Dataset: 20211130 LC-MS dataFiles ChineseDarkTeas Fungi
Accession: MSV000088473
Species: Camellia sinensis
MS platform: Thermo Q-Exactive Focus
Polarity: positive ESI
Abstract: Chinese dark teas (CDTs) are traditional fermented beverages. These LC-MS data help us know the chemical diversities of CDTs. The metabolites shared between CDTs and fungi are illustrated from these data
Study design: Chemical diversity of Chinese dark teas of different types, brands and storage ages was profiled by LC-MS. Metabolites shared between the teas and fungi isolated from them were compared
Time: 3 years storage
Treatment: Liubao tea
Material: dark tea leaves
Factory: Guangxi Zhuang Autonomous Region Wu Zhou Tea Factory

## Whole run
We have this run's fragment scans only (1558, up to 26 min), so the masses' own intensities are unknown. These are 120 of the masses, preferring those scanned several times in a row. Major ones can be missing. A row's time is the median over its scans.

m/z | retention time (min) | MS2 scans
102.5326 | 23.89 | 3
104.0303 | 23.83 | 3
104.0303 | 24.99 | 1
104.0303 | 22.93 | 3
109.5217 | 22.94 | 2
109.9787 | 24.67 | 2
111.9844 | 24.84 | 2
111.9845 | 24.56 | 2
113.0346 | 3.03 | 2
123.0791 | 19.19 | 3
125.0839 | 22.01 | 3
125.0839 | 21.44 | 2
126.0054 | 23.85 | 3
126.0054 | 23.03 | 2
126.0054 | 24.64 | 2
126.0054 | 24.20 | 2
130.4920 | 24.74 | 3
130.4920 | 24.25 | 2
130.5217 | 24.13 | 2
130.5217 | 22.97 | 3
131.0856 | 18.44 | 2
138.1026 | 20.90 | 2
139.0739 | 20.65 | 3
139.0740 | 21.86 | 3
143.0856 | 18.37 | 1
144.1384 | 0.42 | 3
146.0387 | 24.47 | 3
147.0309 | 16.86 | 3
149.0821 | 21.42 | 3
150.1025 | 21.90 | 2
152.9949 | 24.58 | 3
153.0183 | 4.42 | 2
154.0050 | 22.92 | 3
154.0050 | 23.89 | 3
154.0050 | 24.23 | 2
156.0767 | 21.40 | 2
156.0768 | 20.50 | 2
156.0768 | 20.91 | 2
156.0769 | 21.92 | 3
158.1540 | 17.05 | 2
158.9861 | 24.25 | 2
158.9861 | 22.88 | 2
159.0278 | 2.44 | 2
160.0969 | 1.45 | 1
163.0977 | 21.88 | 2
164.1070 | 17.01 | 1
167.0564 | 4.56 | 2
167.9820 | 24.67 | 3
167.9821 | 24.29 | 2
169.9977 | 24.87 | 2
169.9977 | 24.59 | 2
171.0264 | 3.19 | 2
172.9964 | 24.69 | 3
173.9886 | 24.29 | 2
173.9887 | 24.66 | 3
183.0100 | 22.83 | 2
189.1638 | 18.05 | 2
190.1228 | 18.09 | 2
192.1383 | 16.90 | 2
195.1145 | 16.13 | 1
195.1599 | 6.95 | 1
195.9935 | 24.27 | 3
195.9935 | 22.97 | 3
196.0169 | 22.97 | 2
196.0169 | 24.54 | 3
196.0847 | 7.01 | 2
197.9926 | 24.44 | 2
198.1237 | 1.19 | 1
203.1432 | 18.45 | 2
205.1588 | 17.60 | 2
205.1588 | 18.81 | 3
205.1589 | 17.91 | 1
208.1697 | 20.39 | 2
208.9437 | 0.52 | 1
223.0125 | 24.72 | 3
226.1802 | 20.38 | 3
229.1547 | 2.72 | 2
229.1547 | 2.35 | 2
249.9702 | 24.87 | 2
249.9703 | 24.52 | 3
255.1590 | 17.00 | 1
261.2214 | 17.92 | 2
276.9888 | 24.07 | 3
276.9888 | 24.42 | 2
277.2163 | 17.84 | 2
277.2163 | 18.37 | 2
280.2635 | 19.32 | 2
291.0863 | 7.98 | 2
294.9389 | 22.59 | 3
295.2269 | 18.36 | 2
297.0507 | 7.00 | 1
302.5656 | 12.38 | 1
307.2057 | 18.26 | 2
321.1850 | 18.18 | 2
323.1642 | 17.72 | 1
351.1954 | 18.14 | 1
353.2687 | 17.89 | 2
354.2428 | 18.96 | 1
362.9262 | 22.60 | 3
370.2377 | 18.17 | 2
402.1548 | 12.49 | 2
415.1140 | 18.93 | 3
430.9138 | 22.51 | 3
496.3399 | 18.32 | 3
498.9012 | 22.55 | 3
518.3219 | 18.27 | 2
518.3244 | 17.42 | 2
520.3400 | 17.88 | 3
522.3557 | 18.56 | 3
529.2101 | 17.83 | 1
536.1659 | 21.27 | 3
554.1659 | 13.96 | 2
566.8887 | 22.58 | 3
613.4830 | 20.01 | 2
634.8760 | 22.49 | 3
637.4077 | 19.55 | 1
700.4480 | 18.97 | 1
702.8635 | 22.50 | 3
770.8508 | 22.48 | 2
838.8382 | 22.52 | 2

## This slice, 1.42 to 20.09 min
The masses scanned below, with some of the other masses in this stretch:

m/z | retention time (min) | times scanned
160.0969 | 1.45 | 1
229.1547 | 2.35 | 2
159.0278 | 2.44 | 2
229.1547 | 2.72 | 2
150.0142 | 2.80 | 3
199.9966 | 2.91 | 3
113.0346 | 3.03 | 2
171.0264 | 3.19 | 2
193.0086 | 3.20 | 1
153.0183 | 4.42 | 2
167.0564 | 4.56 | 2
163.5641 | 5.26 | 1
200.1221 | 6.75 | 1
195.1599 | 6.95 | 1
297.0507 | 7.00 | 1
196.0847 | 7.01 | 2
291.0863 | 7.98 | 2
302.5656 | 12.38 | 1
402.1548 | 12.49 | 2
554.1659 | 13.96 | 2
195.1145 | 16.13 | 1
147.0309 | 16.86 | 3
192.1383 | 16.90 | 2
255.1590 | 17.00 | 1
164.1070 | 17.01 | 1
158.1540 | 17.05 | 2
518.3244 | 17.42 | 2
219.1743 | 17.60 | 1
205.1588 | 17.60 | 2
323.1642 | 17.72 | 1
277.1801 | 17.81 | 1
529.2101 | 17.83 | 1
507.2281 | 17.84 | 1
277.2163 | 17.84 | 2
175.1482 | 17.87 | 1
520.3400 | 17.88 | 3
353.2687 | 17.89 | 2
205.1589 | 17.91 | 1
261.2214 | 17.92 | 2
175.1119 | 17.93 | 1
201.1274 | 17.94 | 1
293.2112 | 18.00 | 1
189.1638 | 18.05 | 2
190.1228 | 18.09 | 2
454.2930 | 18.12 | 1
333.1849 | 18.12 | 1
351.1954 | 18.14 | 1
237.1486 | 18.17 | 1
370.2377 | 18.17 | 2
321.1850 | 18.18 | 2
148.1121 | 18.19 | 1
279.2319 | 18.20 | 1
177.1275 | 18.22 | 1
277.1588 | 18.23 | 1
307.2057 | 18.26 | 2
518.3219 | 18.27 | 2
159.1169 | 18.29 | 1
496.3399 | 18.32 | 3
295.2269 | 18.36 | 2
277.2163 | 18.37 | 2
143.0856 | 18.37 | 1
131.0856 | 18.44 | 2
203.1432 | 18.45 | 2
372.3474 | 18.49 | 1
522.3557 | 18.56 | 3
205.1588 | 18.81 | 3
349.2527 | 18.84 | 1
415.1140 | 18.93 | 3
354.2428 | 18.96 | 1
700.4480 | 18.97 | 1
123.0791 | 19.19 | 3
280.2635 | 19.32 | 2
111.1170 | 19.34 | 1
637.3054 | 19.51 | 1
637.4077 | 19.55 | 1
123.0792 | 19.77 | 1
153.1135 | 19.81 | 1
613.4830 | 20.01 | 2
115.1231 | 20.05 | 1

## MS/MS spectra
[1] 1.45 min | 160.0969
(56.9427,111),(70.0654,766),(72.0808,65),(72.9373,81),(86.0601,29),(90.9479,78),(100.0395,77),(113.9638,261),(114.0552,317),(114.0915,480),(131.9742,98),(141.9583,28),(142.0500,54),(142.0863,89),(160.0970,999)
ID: Ion C7H14NO3+, likely [M+H]+ of C7H13NO3; structure open.
Peak assignments:
- 70.0654: C4H8N+ (C3H6O3 lost)
- 72.0808: C4H10N+ (C3H4O3 lost)
- 100.0395: C4H6NO2+ (C3H8O lost)
- 114.0552: C5H8NO2+ (C2H6O lost)
- 114.0915: C6H12NO+ (CH2O2 lost)
- 142.0863: C7H12NO2+ (H2O lost)
- 160.0970: C7H14NO3+ precursor
Possible structures for C7H13NO3 [M+H]+ (probability):
- 0.42 Medicanine, O=C(O)C1CCN1CCCO
- 0.06 1-(2-hydroxyethyl)pyrrolidine-2-carboxylic acid, O=C(O)C1CCCN1CCO
- 0.05 1-(1-hydroxyethyl)pyrrolidine-2-carboxylic acid, CC(O)N1CCCC1C(=O)O
- 0.47 something else

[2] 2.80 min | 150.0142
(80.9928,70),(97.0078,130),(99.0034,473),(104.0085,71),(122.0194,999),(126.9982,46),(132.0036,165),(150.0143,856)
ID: Neutral losses: H2O to 132.0036, CO to 122.0194.

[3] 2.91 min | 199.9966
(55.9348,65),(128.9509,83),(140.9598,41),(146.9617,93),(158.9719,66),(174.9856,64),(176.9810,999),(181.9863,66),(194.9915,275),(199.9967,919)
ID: Reads as inorganic or metal-containing ion.

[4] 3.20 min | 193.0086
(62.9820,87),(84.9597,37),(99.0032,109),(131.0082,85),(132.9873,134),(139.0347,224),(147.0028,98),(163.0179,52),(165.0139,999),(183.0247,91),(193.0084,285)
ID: Neutral losses: CO to 165.0139, C2H4O2 to 132.9873. Candidate ion formulas, none certain: C6H10O3PS+, score 0.11.

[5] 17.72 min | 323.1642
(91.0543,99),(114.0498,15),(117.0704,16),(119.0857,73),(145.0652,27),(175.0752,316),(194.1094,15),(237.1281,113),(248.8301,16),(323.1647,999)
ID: Ion formula C21H23O3+; adduct and structure open.
Peak assignments:
- 91.0543: C7H7+
- 117.0704: C9H9+
- 119.0857: C9H11+
- 145.0652: C10H9O+
- 175.0752: C11H11O2+
- 237.1281: C17H17O+ (C4H6O2 lost)
- 323.1647: C21H23O3+ precursor

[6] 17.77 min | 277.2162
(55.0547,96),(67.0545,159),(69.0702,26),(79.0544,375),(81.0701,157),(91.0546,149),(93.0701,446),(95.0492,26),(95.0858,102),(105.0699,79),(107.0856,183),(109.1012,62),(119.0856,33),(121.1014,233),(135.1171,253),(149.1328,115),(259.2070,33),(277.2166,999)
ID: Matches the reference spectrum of FA 18:3;O: C18H30O3, ion [M+H-H2O]+. The places of the oxygens and of any double bond are not determined. Belongs to fatty acid.
Peak assignments:
- 55.0547: C4H7+
- 67.0545: C5H7+
- 69.0702: C5H9+
- 79.0544: C6H7+
- 81.0701: C6H9+
- 91.0546: C7H7+
- 93.0701: C7H9+
- 95.0492: C6H7O+
- 95.0858: C7H11+
- 105.0699: C8H9+
- 107.0856: C8H11+
- 109.1012: C8H13+
- 119.0856: C9H11+
- 121.1014: C9H13+
- 135.1171: C10H15+
- 149.1328: C11H17+
- 259.2070: C18H27O+ (H2O lost)
- 277.2166: C18H29O2+ precursor

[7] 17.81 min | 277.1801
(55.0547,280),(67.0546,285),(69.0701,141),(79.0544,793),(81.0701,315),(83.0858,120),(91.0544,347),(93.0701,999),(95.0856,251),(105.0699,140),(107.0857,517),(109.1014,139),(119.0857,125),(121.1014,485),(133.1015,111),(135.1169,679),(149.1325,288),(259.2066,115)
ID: Ion formula C17H25O3+; adduct and structure open.
Peak assignments:
- 55.0547: C4H7+
- 67.0546: C5H7+
- 69.0701: C5H9+
- 79.0544: C6H7+
- 81.0701: C6H9+
- 83.0858: C6H11+
- 91.0544: C7H7+
- 93.0701: C7H9+
- 95.0856: C7H11+
- 105.0699: C8H9+
- 107.0857: C8H11+
- 109.1014: C8H13+
- 119.0857: C9H11+
- 121.1014: C9H13+
- 133.1015: C10H13+
- 135.1169: C10H15+
- 149.1325: C11H17+

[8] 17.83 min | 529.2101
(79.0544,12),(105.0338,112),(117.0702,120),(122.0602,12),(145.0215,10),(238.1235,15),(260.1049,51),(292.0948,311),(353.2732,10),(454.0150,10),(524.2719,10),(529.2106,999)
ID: Asperphenamate, C32H30N2O4, [M+Na]+, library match (level 2). SMILES O=C(NC(COC(=O)C(Cc1ccccc1)NC(=O)c1ccccc1)Cc1ccccc1)c1ccccc1 Regioisomers cannot be ruled out by MS2.
Peak assignments:
- 105.0338: C7H5O+ benzoyl
- 117.0702: C9H9+
- 122.0602: C7H8NO+
- 238.1235: C16H16NO+
- 260.1049: C16H15NNaO+
- 292.0948: C16H15NNaO3+
- 529.2106: C32H30N2NaO4+ precursor

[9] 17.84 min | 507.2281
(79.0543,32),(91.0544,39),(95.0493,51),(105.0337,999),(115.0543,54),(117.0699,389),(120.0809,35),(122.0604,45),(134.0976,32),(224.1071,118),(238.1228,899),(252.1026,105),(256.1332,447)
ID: Comes out with scan 8, and together they fit one molecule, C32H30N2O4, as [M+Na]+ there and [M+H]+ here. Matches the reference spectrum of Asperphenamate. Formula C32H30N2O4, ion [M+H]+, structure O=C(NC(COC(=O)C(Cc1ccccc1)NC(=O)c1ccccc1)Cc1ccccc1)c1ccccc1. Belongs to Carboxylic acids and derivatives.
Peak assignments:
- 79.0543: C6H7+
- 91.0544: C7H7+ benzyl/tropylium
- 95.0493: C6H7O+
- 105.0337: C7H5O+ benzoyl
- 115.0543: C9H7+
- 117.0699: C9H9+
- 122.0604: C7H8NO+
- 134.0976: C9H12N+
- 224.1071: C15H14NO+
- 238.1228: C16H16NO+
- 252.1026: C16H14NO2+
- 256.1332: C16H18NO2+

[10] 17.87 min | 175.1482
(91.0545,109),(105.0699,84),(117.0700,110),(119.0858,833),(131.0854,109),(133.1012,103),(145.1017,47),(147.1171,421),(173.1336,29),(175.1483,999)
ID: Ion formula C13H19+; adduct and structure open.
Peak assignments:
- 91.0545: C7H7+ (C6H12 lost)
- 105.0699: C8H9+ (C5H10 lost)
- 117.0700: C9H9+ (C4H10 lost)
- 119.0858: C9H11+ (C4H8 lost)
- 131.0854: C10H11+ (C3H8 lost)
- 133.1012: C10H13+ (C3H6 lost)
- 145.1017: C11H13+ (C2H6 lost)
- 147.1171: C11H15+ (C2H4 lost)
- 175.1483: C13H19+ precursor

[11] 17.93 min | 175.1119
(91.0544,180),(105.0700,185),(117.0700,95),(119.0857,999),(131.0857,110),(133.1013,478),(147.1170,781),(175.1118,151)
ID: Ion formula C12H15O+; adduct and structure open.
Peak assignments:
- 91.0544: C7H7+ (C5H8O lost)
- 105.0700: C8H9+ (C4H6O lost)
- 117.0700: C9H9+ (C3H6O lost)
- 119.0857: C9H11+ (C3H4O lost)
- 131.0857: C10H11+ (C2H4O lost)
- 133.1013: C10H13+ (C2H2O lost)
- 147.1170: C11H15+ (CO lost)
- 175.1118: C12H15O+ precursor

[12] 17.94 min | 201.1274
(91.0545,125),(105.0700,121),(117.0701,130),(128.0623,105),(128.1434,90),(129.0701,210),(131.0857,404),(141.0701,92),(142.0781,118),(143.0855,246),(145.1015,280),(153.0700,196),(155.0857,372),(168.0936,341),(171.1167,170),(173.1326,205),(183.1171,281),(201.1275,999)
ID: Ion formula C14H17O+; adduct and structure open.
Peak assignments:
- 91.0545: C7H7+
- 105.0700: C8H9+ (C6H8O lost)
- 117.0701: C9H9+ (C5H8O lost)
- 128.0623: C10H8+•
- 129.0701: C10H9+ (C4H8O lost)
- 131.0857: C10H11+ (C4H6O lost)
- 141.0701: C11H9+ (C3H8O lost)
- 142.0781: C11H10+•
- 143.0855: C11H11+ (C3H6O lost)
- 145.1015: C11H13+ (C3H4O lost)
- 153.0700: C12H9+
- 155.0857: C12H11+ (C2H6O lost)
- 168.0936: C13H12+•
- 171.1167: C13H15+ (CH2O lost)
- 173.1326: C13H17+ (CO lost)
- 183.1171: C14H15+ (H2O lost)
- 201.1275: C14H17O+ precursor

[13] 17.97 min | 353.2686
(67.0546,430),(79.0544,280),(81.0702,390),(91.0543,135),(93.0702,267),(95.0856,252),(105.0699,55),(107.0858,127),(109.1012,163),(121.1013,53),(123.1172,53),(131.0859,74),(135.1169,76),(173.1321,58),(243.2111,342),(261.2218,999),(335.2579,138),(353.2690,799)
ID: Ion formula C21H37O4+; adduct and structure open.
Peak assignments:
- 67.0546: C5H7+
- 79.0544: C6H7+
- 81.0702: C6H9+
- 91.0543: C7H7+
- 93.0702: C7H9+
- 95.0856: C7H11+
- 105.0699: C8H9+
- 107.0858: C8H11+
- 109.1012: C8H13+
- 121.1013: C9H13+
- 123.1172: C9H15+
- 131.0859: C10H11+
- 135.1169: C10H15+
- 173.1321: C13H17+
- 243.2111: C18H27+
- 261.2218: C18H29O+ (C3H8O3 lost)
- 335.2579: C21H35O3+ (H2O lost)
- 353.2690: C21H37O4+ precursor

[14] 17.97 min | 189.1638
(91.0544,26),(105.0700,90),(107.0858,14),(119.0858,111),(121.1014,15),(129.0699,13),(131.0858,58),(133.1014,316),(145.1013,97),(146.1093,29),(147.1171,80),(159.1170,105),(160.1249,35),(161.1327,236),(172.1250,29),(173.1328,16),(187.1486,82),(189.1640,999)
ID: Ion formula C14H21+; adduct and structure open.
Peak assignments:
- 91.0544: C7H7+ (C7H14 lost)
- 105.0700: C8H9+ (C6H12 lost)
- 107.0858: C8H11+ (C6H10 lost)
- 119.0858: C9H11+ (C5H10 lost)
- 121.1014: C9H13+ (C5H8 lost)
- 131.0858: C10H11+ (C4H10 lost)
- 133.1014: C10H13+ (C4H8 lost)
- 145.1013: C11H13+ (C3H8 lost)
- 147.1171: C11H15+ (C3H6 lost)
- 159.1170: C12H15+ (C2H6 lost)
- 160.1249: C12H16+•
- 161.1327: C12H17+ (C2H4 lost)
- 173.1328: C13H17+ (CH4 lost)
- 189.1640: C14H21+ precursor
Possible structures for C14H22O [M+H-H2O]+ (probability):
- 0.36 2,6-Di-tert-butylphenol, CC(C)(C)c1cccc(C(C)(C)C)c1O
- 0.64 something else

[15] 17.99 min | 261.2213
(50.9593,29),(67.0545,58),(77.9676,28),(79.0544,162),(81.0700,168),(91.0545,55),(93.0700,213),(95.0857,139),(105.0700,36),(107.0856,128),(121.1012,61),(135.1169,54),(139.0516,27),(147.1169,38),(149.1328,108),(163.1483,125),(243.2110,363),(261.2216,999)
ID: Ion formula C18H29O+; adduct and structure open.
Peak assignments:
- 67.0545: C5H7+
- 79.0544: C6H7+
- 81.0700: C6H9+
- 91.0545: C7H7+
- 93.0700: C7H9+
- 95.0857: C7H11+
- 105.0700: C8H9+
- 107.0856: C8H11+
- 121.1012: C9H13+
- 135.1169: C10H15+
- 147.1169: C11H15+
- 149.1328: C11H17+
- 163.1483: C12H19+ (C6H10O lost)
- 243.2110: C18H27+ (H2O lost)
- 261.2216: C18H29O+ precursor

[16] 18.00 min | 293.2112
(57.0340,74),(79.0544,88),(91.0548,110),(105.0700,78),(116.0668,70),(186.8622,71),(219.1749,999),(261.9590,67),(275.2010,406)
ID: Ion formula C18H29O3+; adduct and structure open.
Peak assignments:
- 57.0340: C3H5O+
- 79.0544: C6H7+
- 91.0548: C7H7+
- 105.0700: C8H9+
- 219.1749: C15H23O+ (C3H6O2 lost)
- 275.2010: C18H27O2+ (H2O lost)

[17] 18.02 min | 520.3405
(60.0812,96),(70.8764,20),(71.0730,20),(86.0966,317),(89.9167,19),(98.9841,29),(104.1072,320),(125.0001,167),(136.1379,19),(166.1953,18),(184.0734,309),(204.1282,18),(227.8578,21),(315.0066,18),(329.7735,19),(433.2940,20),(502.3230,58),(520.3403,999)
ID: [M+H]+ of LPC 18:2, C26H50NO7P (rule-based lipid annotation). The chain is known only by its carbons and double bonds.
Peak assignments:
- 60.0812: C3H10N+
- 86.0966: C5H12N+
- 98.9841: H4O4P+
- 104.1072: C5H14NO+
- 125.0001: C2H6O4P+
- 184.0734: C5H15NO4P+
- 520.3403: C26H51NO7P+ precursor

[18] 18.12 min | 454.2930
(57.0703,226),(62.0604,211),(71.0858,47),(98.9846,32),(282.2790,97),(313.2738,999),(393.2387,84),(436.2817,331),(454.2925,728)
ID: Level 3: LPE 16:0 | C21H44NO7P | [M+H]+.
Peak assignments:
- 57.0703: C4H9+
- 62.0604: C2H8NO+
- 71.0858: C5H11+
- 282.2790: C18H36NO+
- 313.2738: C19H37O3+
- 436.2817: C21H43NO6P+ (H2O lost)
- 454.2925: C21H45NO7P+ precursor

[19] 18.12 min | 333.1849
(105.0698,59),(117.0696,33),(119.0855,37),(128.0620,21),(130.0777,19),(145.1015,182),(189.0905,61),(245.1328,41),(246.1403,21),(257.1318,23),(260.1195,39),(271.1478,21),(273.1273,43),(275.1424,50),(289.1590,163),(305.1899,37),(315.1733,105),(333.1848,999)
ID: Ion formula C23H25O2+; adduct and structure open.
Peak assignments:
- 105.0698: C8H9+
- 117.0696: C9H9+
- 119.0855: C9H11+
- 128.0620: C10H8+•
- 130.0777: C10H10+•
- 145.1015: C11H13+
- 189.0905: C12H13O2+
- 245.1328: C19H17+ (C4H8O2 lost)
- 246.1403: C19H18+•
- 260.1195: C19H16O+•
- 271.1478: C21H19+ (C2H6O2 lost)
- 273.1273: C20H17O+ (C3H8O lost)
- 289.1590: C21H21O+ (C2H4O lost)
- 305.1899: C22H25O+ (CO lost)
- 333.1848: C23H25O2+ precursor

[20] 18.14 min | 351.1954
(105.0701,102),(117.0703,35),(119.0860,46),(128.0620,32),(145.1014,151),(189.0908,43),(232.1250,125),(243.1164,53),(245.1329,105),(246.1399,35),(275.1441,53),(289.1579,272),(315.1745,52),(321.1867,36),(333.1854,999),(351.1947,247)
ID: Ion formula C23H27O3+; adduct and structure open.
Peak assignments:
- 105.0701: C8H9+
- 119.0860: C9H11+
- 145.1014: C11H13+
- 189.0908: C12H13O2+
- 232.1250: C18H16+•
- 245.1329: C19H17+
- 275.1441: C20H19O+ (C3H8O2 lost)
- 315.1745: C23H23O+ (2 H2O lost)
- 333.1854: C23H25O2+ (H2O lost)
- 351.1947: C23H27O3+ precursor

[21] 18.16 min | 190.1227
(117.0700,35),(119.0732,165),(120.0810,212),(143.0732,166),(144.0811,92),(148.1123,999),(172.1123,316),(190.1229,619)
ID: Ion C12H16NO+, likely [M+H]+ of C12H15NO; structure open.
Peak assignments:
- 119.0732: C8H9N+•
- 120.0810: C8H10N+ (C4H6O lost)
- 143.0732: C10H9N+•
- 144.0811: C10H10N+ (C2H6O lost)
- 148.1123: C10H14N+ (C2H2O lost)
- 172.1123: C12H14N+ (H2O lost)
- 190.1229: C12H16NO+ precursor

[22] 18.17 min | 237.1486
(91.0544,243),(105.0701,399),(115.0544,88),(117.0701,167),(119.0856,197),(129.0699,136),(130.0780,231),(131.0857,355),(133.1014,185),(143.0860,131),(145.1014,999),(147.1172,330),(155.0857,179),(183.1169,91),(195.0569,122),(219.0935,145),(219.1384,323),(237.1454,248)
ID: Ion formula C14H21O3+; adduct and structure open.
Peak assignments:
- 91.0544: C7H7+
- 105.0701: C8H9+
- 115.0544: C9H7+
- 117.0701: C9H9+
- 119.0856: C9H11+
- 129.0699: C10H9+
- 130.0780: C10H10+•
- 131.0857: C10H11+
- 133.1014: C10H13+
- 143.0860: C11H11+
- 145.1014: C11H13+ (C3H8O3 lost)
- 147.1172: C11H15+ (C3H6O3 lost)
- 155.0857: C12H11+
- 183.1169: C14H15+ (3 H2O lost)
- 219.1384: C14H19O2+ (H2O lost)

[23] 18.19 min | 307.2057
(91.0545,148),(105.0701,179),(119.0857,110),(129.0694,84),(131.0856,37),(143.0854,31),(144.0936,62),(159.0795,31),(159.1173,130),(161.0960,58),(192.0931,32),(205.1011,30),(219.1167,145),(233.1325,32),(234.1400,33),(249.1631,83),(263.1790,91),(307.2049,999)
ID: Ion formula C22H27O+; adduct and structure open.
Peak assignments:
- 91.0545: C7H7+
- 105.0701: C8H9+
- 119.0857: C9H11+
- 129.0694: C10H9+
- 131.0856: C10H11+
- 143.0854: C11H11+
- 144.0936: C11H12+•
- 159.1173: C12H15+
- 161.0960: C11H13O+
- 192.0931: C15H12+•
- 205.1011: C16H13+
- 219.1167: C17H15+ (C5H12O lost)
- 233.1325: C18H17+ (C4H10O lost)
- 234.1400: C18H18+•
- 263.1790: C20H23+ (C2H4O lost)
- 307.2049: C22H27O+ precursor

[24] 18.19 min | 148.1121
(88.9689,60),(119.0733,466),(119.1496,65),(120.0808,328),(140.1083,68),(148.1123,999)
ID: Ion C10H14N+, likely [M+H]+ of C10H13N; structure open.
Peak assignments:
- 119.0733: C8H9N+•
- 120.0808: C8H10N+ (C2H4 lost)
- 148.1123: C10H14N+ precursor
Possible structures for C10H13N [M+H]+ (probability):
- 0.06 1-(4-ethylphenyl)aziridine, CCc1ccc(N2CC2)cc1
- 0.06 1-(3-ethylphenyl)aziridine, CCc1cccc(N2CC2)c1
- 0.05 1-ethyl-2-prop-2-enylidenepyridine, C=CC=C1C=CC=CN1CC
- 0.83 something else

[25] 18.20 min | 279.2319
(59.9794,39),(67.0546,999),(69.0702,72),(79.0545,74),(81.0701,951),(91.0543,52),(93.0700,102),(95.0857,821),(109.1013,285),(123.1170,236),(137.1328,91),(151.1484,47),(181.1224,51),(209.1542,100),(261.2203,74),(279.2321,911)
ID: Ion formula C18H31O2+; adduct and structure open. Class: Fatty Acyls.
Peak assignments:
- 67.0546: C5H7+
- 69.0702: C5H9+
- 79.0545: C6H7+
- 81.0701: C6H9+
- 91.0543: C7H7+
- 93.0700: C7H9+
- 95.0857: C7H11+
- 109.1013: C8H13+
- 123.1170: C9H15+
- 137.1328: C10H17+
- 151.1484: C11H19+
- 181.1224: C11H17O2+ (C7H14 lost)
- 209.1542: C13H21O2+ (C5H10 lost)
- 279.2321: C18H31O2+ precursor

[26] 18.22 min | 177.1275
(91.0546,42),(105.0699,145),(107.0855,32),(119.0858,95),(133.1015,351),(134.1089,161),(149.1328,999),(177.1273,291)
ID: Ion formula C12H17O+; adduct and structure open.
Peak assignments:
- 91.0546: C7H7+ (C5H10O lost)
- 105.0699: C8H9+ (C4H8O lost)
- 119.0858: C9H11+ (C3H6O lost)
- 133.1015: C10H13+ (C2H4O lost)
- 134.1089: C10H14+•
- 149.1328: C11H17+ (CO lost)
- 177.1273: C12H17O+ precursor

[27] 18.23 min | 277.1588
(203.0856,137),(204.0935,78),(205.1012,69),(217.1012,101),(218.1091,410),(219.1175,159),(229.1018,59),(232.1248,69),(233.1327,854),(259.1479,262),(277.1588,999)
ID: Ion formula C20H21O+; adduct and structure open.
Peak assignments:
- 203.0856: C16H11+ (C4H10O lost)
- 205.1012: C16H13+ (C4H8O lost)
- 217.1012: C17H13+ (C3H8O lost)
- 218.1091: C17H14+•
- 219.1175: C17H15+ (C3H6O lost)
- 229.1018: C18H13+
- 233.1327: C18H17+ (C2H4O lost)
- 259.1479: C20H19+ (H2O lost)
- 277.1588: C20H21O+ precursor

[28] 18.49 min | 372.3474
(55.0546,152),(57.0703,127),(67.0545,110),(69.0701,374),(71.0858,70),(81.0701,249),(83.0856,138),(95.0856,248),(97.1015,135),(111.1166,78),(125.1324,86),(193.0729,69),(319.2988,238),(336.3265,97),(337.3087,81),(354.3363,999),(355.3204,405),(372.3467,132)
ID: Ion C22H46NO3+, likely [M+H]+ of C22H45NO3; structure open.
Peak assignments:
- 55.0546: C4H7+
- 57.0703: C4H9+
- 67.0545: C5H7+
- 69.0701: C5H9+
- 71.0858: C5H11+
- 81.0701: C6H9+
- 83.0856: C6H11+
- 95.0856: C7H11+
- 97.1015: C7H13+
- 111.1166: C8H15+
- 125.1324: C9H17+
- 336.3265: C22H42NO+ (2 H2O lost)
- 354.3363: C22H44NO2+ (H2O lost)
- 355.3204: C22H43O3+ (NH3 lost)
- 372.3467: C22H46NO3+ precursor

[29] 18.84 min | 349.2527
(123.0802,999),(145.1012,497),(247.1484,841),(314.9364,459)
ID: Ion formula C25H33O+; adduct and structure open.
Peak assignments:
- 123.0802: C8H11O+
- 145.1012: C11H13+
- 247.1484: C19H19+
Possible structures for C25H32O [M+H]+ (probability):
- 0.07 CCC1(O)CC(C)(C)c2cc(C(C)=Cc3ccccc3)ccc2C1(C)C
- 0.06 CCOC1CC(C)(C)c2ccc(C(C)=Cc3ccccc3)cc2C1(C)C
- 0.06 CCC1(O)CC(C)(C)c2ccc(C(C)=Cc3ccccc3)cc2C1(C)C
- 0.81 something else

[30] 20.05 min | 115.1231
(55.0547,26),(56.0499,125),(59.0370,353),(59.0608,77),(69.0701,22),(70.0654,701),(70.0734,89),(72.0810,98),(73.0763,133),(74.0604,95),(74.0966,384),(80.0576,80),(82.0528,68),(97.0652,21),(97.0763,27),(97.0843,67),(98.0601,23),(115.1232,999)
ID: Ion formula C6H15N2+; adduct and structure open. Class: Organonitrogen compounds.
Peak assignments:
- 56.0499: C3H6N+ (C3H9N lost)
- 59.0608: C2H7N2+ (C4H8 lost)
- 70.0654: C4H8N+ (C2H7N lost)
- 72.0810: C4H10N+ (C2H5N lost)
- 73.0763: C3H9N2+ (C3H6 lost)
- 74.0966: C4H12N+ (C2H3N lost)
- 115.1232: C6H15N2+ precursor

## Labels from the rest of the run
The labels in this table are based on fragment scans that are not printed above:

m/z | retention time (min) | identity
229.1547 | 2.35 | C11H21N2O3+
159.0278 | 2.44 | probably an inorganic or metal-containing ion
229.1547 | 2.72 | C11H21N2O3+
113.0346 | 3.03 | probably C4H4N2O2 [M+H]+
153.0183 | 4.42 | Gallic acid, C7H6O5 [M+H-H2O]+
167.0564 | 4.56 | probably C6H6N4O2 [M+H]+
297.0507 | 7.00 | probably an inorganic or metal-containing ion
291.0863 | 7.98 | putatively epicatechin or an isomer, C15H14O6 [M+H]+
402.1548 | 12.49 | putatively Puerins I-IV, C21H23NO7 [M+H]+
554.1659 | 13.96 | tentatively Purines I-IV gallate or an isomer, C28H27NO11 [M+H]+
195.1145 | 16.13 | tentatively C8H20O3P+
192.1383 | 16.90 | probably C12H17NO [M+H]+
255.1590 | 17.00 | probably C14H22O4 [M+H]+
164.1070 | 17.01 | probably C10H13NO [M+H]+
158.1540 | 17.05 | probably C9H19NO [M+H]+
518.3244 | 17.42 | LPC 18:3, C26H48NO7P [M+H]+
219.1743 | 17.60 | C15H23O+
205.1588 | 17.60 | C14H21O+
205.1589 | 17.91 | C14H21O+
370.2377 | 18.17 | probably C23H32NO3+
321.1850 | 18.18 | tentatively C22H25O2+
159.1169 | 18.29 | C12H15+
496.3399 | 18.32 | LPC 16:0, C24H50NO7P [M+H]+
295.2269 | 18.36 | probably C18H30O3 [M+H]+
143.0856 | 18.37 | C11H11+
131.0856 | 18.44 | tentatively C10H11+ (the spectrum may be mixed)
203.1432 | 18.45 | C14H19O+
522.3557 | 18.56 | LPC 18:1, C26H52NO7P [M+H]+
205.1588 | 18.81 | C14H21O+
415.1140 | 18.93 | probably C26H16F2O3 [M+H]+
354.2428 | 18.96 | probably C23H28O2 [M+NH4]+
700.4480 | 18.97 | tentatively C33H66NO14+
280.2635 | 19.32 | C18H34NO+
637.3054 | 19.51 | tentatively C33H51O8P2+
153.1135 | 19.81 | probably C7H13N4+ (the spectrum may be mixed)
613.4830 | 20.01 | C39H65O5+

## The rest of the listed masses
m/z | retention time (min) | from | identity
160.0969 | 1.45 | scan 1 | probably C7H13NO3 [M+H]+
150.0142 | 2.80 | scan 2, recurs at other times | unassigned (perhaps background, or a peak's tail)
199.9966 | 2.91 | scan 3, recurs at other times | probably an inorganic or metal-containing ion (perhaps background, or a peak's tail)
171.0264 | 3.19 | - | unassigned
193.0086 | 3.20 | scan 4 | unassigned
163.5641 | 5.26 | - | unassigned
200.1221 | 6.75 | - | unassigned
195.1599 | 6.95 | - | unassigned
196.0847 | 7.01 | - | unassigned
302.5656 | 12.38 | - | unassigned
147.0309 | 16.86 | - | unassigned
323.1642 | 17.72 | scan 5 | C21H23O3+
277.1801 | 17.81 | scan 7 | C17H25O3+
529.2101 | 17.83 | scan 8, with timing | probably [M+Na]+ of the molecule that gives 507.2281 (putatively Asperphenamate)
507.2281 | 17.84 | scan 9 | putatively Asperphenamate, C32H30N2O4 [M+H]+
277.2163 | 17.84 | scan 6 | putatively FA 18:3;O, C18H30O3 [M+H-H2O]+
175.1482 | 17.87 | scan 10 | C13H19+
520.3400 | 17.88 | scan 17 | LPC 18:2, C26H50NO7P [M+H]+
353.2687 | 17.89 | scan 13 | C21H37O4+
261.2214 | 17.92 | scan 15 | C18H29O+
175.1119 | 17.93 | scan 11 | C12H15O+
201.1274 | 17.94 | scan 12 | C14H17O+
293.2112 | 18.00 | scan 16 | C18H29O3+
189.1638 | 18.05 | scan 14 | C14H21+
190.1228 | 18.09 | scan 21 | probably C12H15NO [M+H]+
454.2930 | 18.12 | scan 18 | LPE 16:0, C21H44NO7P [M+H]+
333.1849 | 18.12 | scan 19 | C23H25O2+
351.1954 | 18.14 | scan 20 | C23H27O3+
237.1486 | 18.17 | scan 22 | C14H21O3+
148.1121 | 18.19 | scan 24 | probably C10H13N [M+H]+
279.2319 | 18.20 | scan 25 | C18H31O2+
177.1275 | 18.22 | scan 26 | C12H17O+
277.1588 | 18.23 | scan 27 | C20H21O+
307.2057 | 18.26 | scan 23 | C22H27O+
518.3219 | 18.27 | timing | probably [M+Na]+ of the molecule that gives 496.3399 (LPC 16:0)
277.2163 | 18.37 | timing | probably [M+H-H2O]+ of the molecule that gives 295.2269 (C18H30O3)
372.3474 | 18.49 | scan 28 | probably C22H45NO3 [M+H]+
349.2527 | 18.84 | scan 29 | C25H33O+
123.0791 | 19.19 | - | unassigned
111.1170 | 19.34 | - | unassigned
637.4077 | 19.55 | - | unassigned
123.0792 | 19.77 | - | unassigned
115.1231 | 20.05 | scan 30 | C6H15N2+

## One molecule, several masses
- At 17.84 min, 2 masses probably come from one molecule, putatively Asperphenamate (C32H30N2O4): 507.2281 [M+H]+ and 529.2101 [M+Na]+.
- At 18.32 min, 2 masses probably come from one molecule, LPC 16:0 (C24H50NO7P): 496.3399 [M+H]+ and 518.3219 [M+Na]+.
- At 18.36 min, 2 masses probably come from one molecule, C18H30O3: 295.2269 [M+H]+ and 277.2163 [M+H-H2O]+.